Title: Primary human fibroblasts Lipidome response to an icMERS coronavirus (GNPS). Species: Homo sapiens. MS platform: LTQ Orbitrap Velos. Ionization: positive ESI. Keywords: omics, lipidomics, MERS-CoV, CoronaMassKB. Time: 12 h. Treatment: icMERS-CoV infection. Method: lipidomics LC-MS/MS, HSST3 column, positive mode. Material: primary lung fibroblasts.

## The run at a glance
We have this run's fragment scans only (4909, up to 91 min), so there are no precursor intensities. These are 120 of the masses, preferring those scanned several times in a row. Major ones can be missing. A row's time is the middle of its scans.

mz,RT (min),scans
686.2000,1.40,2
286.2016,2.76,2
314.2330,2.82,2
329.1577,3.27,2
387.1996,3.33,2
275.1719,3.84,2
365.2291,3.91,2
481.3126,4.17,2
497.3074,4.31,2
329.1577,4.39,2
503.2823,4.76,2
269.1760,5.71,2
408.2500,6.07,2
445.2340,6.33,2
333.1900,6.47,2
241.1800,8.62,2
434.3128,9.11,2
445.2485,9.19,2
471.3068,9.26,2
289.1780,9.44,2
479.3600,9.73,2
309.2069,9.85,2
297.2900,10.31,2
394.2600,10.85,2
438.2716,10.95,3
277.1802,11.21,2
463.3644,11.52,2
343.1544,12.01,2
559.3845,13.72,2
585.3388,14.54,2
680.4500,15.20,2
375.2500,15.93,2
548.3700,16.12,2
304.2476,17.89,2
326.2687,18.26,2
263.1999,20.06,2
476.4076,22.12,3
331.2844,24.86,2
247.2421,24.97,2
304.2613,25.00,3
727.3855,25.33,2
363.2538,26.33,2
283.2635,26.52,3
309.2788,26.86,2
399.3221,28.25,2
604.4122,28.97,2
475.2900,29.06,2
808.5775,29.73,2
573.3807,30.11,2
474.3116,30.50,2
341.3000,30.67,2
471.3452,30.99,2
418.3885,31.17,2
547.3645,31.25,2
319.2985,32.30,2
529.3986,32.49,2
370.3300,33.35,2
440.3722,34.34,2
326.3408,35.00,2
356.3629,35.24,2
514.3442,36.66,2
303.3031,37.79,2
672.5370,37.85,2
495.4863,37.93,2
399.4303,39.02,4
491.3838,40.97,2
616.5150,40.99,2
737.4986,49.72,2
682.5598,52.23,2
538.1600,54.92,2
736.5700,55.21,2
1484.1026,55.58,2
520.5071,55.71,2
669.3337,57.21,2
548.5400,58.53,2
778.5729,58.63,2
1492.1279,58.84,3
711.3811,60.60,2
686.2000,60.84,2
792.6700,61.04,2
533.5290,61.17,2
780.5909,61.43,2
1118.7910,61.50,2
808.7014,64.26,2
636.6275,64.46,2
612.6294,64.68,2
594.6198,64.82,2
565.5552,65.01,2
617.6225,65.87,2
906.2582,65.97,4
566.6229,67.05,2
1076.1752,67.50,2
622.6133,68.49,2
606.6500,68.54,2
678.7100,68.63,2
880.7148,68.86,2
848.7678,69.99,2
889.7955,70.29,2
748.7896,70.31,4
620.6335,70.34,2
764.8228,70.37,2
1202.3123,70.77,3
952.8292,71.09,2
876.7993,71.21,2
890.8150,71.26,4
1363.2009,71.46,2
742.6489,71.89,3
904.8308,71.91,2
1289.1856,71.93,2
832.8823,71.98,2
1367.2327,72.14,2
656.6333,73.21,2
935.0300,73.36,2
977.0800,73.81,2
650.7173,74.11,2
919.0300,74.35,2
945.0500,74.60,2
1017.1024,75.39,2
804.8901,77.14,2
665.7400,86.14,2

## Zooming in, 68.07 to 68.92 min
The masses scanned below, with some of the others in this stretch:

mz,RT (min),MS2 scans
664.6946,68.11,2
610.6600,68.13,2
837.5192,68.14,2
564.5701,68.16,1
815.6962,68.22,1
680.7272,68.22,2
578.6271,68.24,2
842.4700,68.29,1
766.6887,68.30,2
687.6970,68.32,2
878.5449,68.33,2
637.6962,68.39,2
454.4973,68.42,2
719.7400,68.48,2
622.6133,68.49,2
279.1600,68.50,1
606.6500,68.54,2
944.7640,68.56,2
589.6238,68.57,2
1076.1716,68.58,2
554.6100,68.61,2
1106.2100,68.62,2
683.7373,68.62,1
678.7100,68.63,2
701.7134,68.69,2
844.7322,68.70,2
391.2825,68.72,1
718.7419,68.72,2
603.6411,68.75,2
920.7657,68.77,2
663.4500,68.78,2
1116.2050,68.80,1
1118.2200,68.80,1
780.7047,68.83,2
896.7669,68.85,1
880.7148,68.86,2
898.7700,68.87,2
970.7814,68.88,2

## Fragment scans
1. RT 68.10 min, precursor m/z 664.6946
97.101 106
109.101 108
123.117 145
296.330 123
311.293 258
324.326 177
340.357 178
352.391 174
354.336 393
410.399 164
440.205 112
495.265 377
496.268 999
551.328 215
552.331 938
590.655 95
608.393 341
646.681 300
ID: Likely formula C44H89NO2 ([M+H]+, ion C44H90NO2+).

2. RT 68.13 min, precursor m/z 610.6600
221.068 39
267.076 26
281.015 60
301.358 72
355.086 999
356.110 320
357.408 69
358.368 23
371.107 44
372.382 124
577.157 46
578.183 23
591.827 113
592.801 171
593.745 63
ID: Reads as siloxane background ion. A better scan would help confirm this. (p = 0.93)

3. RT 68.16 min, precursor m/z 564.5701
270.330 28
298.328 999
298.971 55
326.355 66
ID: Tentative composition C37H74NO2+. Some main peaks are unassigned, so the spectrum may be mixed.

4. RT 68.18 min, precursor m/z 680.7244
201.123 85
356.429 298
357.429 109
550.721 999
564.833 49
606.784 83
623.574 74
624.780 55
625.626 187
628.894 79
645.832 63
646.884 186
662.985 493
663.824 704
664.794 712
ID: Reads as inorganic or metal-containing ion. A better scan would help confirm this. (p = 0.66)

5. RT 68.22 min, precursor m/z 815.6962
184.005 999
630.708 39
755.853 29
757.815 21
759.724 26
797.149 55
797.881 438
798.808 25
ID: Composition C47H96N2O6P+; not identified further. A better scan would help confirm this.

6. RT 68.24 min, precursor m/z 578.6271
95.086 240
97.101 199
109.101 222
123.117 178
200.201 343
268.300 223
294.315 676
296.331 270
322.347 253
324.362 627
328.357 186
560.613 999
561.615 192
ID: Tentative composition C39H80NO+. A better scan would help confirm this. (p = 0.60).
Annotated peaks:
- m/z 95.086 C7H11+
- m/z 97.101 C7H13+
- m/z 109.101 C8H13+
- m/z 123.117 C9H15+
- m/z 200.201 C12H26NO+
- m/z 268.300 C18H38N+
- m/z 294.315 C20H40N+
- m/z 296.331 C20H42N+
- m/z 322.347 C22H44N+
- m/z 324.362 C22H46N+
- m/z 328.357 C21H46NO+
- m/z 560.613 C39H78N+ (H2O lost)

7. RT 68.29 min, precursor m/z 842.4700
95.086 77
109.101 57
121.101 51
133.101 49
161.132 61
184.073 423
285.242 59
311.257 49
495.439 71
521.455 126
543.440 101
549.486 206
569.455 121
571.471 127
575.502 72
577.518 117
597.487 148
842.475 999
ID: Low-mass fragments fit 133.101 C10H13+, 121.101 C9H13+, 109.101 C8H13+, 95.086 C7H11+.

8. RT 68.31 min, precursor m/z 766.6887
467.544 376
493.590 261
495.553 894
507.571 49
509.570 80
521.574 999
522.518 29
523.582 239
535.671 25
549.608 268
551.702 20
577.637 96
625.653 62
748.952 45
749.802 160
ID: Composition C47H92NO6+; not identified further. A better scan would help confirm this.

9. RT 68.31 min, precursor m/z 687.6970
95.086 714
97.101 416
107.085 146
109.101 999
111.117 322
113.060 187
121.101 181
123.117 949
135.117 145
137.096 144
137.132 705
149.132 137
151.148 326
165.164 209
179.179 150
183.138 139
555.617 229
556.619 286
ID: Tentative formulas, best first: C47H91O2+, score 0.33. Low-mass fragments fit 165.164 C12H21+, 151.148 C11H19+, 149.132 C11H17+, 137.132 C10H17+, 135.117 C10H15+, 123.117 C9H15+, 121.101 C9H13+, 111.117 C8H15+, 109.101 C8H13+, 107.085 C8H11+, 97.101 C7H13+, 95.086 C7H11+.

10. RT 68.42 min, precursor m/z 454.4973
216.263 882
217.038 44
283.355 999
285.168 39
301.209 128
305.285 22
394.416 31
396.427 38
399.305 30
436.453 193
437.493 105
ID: Composition C30H64NO+; not identified further. A better scan would help confirm this. Some main peaks are unassigned, so the spectrum may be mixed.

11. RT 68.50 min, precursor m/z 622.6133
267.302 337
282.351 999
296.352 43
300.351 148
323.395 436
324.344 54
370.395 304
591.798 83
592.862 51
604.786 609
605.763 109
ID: Tentative composition C40H80NO3+. A better scan would help confirm this.

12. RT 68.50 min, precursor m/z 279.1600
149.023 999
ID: Likely formula C16H22O4 ([M+H]+, ion C16H23O4+). (p = 0.77). Class: Benzene and substituted derivatives.
Chance of each structure for C16H22O4 [M+H]+:
- 27% Diisobutyl phthalate, CC(C)COC(=O)c1ccccc1C(=O)OCC(C)C
- 3% Dibutyl phthalate, CCCCOC(=O)c1ccccc1C(=O)OCCCC
- 3% Octyl hydrogen phthalate, CCCCCCCCOC(=O)c1ccccc1C(=O)O
- 67% not listed
Annotated peaks:
- m/z 149.023 C8H5O3+

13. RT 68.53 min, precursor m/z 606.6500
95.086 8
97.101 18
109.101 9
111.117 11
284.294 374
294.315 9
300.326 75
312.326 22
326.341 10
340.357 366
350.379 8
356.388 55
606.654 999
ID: Tentative composition C41H84NO+. (p = 0.67).
Chance of each structure for C41H83NO [M+H]+:
- 7% CCCCCCCCCCCCCCCCCCCCCC(=O)NCCCCCCCCCCCCCCCCCCC (in silico)
- 5% CCCCCCCCCCCCCCCCCCCCCCCNC(=O)CCCCCCCCCCCCCCCCC (in silico)
- 88% not listed
Annotated peaks:
- m/z 97.101 C7H13+
- m/z 284.294 C18H38NO+
- m/z 300.326 C19H42NO+
- m/z 312.326 C20H42NO+
- m/z 340.357 C22H46NO+
- m/z 356.388 C23H50NO+
- m/z 606.654 C41H84NO+ precursor

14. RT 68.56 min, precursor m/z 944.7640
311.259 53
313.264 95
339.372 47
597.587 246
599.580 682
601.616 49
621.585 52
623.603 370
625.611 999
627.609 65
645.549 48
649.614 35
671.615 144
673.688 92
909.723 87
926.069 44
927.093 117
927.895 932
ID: Tentative composition C61H102NO6+.
Annotated peaks:
- m/z 311.259 C19H35O3+
- m/z 597.587 C38H77O4+
- m/z 599.580 C41H75O2+
- m/z 621.585 C40H77O4+
- m/z 623.603 C40H79O4+
- m/z 625.611 C40H81O4+
- m/z 627.609 C43H79O2+
- m/z 645.549 C41H73O5+
- m/z 673.688 C46H89O2+

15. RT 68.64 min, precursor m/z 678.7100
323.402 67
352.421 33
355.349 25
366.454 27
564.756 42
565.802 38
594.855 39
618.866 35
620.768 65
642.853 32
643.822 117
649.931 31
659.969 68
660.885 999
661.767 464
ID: Composition C45H92NO2+; not identified further. A better scan would help confirm this.

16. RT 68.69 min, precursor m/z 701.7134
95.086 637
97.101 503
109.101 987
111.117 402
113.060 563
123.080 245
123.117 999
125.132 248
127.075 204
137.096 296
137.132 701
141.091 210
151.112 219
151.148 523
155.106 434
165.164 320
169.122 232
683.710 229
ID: Tentative formulas, best first: C48H93O2+, score 0.49. Low-mass fragments fit 137.132 C10H17+, 125.132 C9H17+, 123.117 C9H15+, 111.117 C8H15+, 109.101 C8H13+, 97.101 C7H13+, 95.086 C7H11+.

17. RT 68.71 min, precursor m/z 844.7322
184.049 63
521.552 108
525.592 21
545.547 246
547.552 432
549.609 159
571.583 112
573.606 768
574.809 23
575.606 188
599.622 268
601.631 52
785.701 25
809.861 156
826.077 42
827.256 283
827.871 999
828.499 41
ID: Tentative composition C53H98NO6+. A better scan would help confirm this.

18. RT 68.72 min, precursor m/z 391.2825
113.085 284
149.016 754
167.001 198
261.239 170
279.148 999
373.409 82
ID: Tentative composition C24H39O4+. A better scan would help confirm this. Some main peaks are unassigned, so the spectrum may be mixed.

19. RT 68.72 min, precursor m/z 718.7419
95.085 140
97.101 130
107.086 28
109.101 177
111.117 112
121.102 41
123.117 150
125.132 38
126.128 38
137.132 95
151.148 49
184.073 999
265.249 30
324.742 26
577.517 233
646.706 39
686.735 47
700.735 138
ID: Mass differences fit H2O to 700.735. Low-mass fragments fit 111.117 C8H15+, 109.101 C8H13+, 97.101 C7H13+, 95.085 C7H11+.

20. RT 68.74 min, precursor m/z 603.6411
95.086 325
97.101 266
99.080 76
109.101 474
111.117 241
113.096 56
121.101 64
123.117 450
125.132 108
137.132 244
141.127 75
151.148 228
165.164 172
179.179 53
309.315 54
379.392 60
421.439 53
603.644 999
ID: Tentative composition C42H83O+. (p = 0.74).
Annotated peaks:
- m/z 95.086 C7H11+
- m/z 97.101 C7H13+
- m/z 99.080 C6H11O+
- m/z 109.101 C8H13+
- m/z 111.117 C8H15+
- m/z 113.096 C7H13O+
- m/z 121.101 C9H13+
- m/z 123.117 C9H15+
- m/z 125.132 C9H17+
- m/z 137.132 C10H17+
- m/z 141.127 C9H17O+
- m/z 151.148 C11H19+
- m/z 165.164 C12H21+
- m/z 179.179 C13H23+
- m/z 309.315 C21H41O+
- m/z 379.392 C26H51O+
- m/z 421.439 C29H57O+
- m/z 603.644 C42H83O+ precursor

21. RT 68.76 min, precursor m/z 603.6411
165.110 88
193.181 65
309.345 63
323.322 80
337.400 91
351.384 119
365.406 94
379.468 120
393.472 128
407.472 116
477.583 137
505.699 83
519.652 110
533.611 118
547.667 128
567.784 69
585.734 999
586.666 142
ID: Tentative composition C42H83O+. A better scan would help confirm this.

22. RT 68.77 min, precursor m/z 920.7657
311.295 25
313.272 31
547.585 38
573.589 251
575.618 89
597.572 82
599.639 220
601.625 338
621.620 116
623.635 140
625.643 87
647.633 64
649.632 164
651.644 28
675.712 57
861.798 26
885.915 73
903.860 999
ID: Tentative composition C59H102NO6+. (p = 0.74).
Annotated peaks:
- m/z 575.618 C40H79O+
- m/z 601.625 C42H81O+
- m/z 621.620 C41H81O3+
- m/z 623.635 C41H83O3+
- m/z 647.633 C43H83O3+
- m/z 649.632 C46H81O+

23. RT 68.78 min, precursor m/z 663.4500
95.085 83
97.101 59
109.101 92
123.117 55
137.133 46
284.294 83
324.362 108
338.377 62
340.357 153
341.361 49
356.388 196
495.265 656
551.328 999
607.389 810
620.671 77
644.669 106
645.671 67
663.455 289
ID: [M+H]+ of C42H63O4P; best candidate, uncertain: Tris(2,4-di-tert-butylphenyl)phosphate, CC(C)(C)c1ccc(OP(=O)(Oc2ccc(C(C)(C)C)cc2C(C)(C)C)Oc2ccc(C(C)(C)C)cc2C(C)(C)C)c(C(C)(C)C)c1. (p = 0.63).
Chance of each structure for C42H63O4P [M+H]+:
- 63% Tris(2,4-di-tert-butylphenyl)phosphate, CC(C)(C)c1ccc(OP(=O)(Oc2ccc(C(C)(C)C)cc2C(C)(C)C)Oc2ccc(C(C)(C)C)cc2C(C)(C)C)c(C(C)(C)C)c1
- 37% not listed
Annotated peaks:
- m/z 95.085 C7H11+
- m/z 97.101 C7H13+
- m/z 109.101 C8H13+
- m/z 123.117 C9H15+
- m/z 137.133 C10H17+
- m/z 495.265 C30H40O4P+
- m/z 551.328 C34H48O4P+
- m/z 607.389 C38H56O4P+ (C4H8 lost)
- m/z 663.455 C42H64O4P+ precursor

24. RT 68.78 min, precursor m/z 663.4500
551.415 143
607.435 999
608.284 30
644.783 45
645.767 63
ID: Composition C42H64O4P+; not identified further. A better scan would help confirm this. Some main peaks are unassigned, so the spectrum may be mixed.

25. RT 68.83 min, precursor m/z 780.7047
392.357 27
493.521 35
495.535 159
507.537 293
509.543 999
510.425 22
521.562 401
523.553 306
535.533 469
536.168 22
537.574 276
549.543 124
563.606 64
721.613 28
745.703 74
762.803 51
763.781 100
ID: Composition C48H94NO6+; not identified further. A better scan would help confirm this.

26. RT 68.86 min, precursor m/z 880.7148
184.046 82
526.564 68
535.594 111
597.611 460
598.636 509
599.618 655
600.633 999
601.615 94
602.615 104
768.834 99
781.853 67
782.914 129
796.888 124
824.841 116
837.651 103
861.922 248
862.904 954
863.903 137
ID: Composition C52H99NO7P+; not identified further. A better scan would help confirm this.

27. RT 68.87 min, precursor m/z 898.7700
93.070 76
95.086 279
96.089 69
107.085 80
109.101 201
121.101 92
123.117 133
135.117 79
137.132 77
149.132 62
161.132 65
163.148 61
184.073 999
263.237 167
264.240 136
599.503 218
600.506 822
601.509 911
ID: Low-mass fragments fit 163.148 C12H19+, 161.132 C12H17+, 137.132 C10H17+, 135.117 C10H15+, 123.117 C9H15+, 121.101 C9H13+, 109.101 C8H13+, 107.085 C8H11+, 95.086 C7H11+, 93.070 C7H9+.

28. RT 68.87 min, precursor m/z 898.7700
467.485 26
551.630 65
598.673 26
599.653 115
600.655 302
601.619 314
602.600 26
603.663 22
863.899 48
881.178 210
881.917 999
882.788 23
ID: Tentative composition C57H102NO6+. The selected precursor is its M+2 isotope peak.

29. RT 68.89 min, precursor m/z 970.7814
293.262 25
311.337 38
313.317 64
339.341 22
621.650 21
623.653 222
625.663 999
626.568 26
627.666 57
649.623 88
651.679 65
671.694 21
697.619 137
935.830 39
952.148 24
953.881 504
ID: Tentative composition C63H104NO6+. (p = 0.54).
Annotated peaks:
- m/z 623.653 C45H83+
- m/z 625.663 C45H85+
- m/z 649.623 C46H81O+
- m/z 651.679 C47H87+
- m/z 697.619 C46H81O4+

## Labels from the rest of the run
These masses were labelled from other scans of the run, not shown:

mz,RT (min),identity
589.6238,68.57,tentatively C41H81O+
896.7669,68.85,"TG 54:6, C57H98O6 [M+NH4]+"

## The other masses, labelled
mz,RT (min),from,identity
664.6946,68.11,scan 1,probably C44H89NO2 [M+H]+
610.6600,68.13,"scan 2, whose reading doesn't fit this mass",unassigned
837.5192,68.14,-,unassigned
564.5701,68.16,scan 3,tentatively C37H74NO2+ (the spectrum may be mixed)
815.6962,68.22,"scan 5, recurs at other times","probably C47H96N2O6P+ (perhaps background, or a peak's tail)"
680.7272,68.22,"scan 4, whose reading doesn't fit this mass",unassigned
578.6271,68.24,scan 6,tentatively C39H80NO+
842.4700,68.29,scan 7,unassigned
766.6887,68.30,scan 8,probably C47H92NO6+
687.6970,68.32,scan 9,unassigned
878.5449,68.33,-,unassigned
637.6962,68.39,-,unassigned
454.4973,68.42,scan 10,probably C30H64NO+ (the spectrum may be mixed)
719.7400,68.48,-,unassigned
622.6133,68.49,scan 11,tentatively C40H80NO3+
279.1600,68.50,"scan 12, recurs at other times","probably C16H22O4 [M+H]+ (perhaps background, or a peak's tail)"
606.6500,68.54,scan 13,tentatively C41H84NO+
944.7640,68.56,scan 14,tentatively C61H102NO6+
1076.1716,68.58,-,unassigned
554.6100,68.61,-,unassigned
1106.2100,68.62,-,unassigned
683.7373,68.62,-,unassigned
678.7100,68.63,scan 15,probably C45H92NO2+
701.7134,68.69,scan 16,unassigned
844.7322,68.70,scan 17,tentatively C53H98NO6+
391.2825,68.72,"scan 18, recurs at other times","tentatively C24H39O4+ (the spectrum may be mixed) (perhaps background, or a peak's tail)"
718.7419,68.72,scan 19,unassigned
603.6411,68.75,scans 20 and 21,tentatively C42H83O+
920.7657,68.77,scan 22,tentatively C59H102NO6+
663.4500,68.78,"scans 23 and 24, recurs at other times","tentatively Tris(2,4-di-tert-butylphenyl)phosphate, C42H63O4P [M+H]+, usually a lab contaminant (perhaps background, or a peak's tail)"
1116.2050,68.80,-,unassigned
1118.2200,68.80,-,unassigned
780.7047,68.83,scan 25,probably C48H94NO6+
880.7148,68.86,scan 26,probably C52H99NO7P+
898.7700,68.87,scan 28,perhaps an isotope peak of C57H102NO6+
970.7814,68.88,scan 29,tentatively C63H104NO6+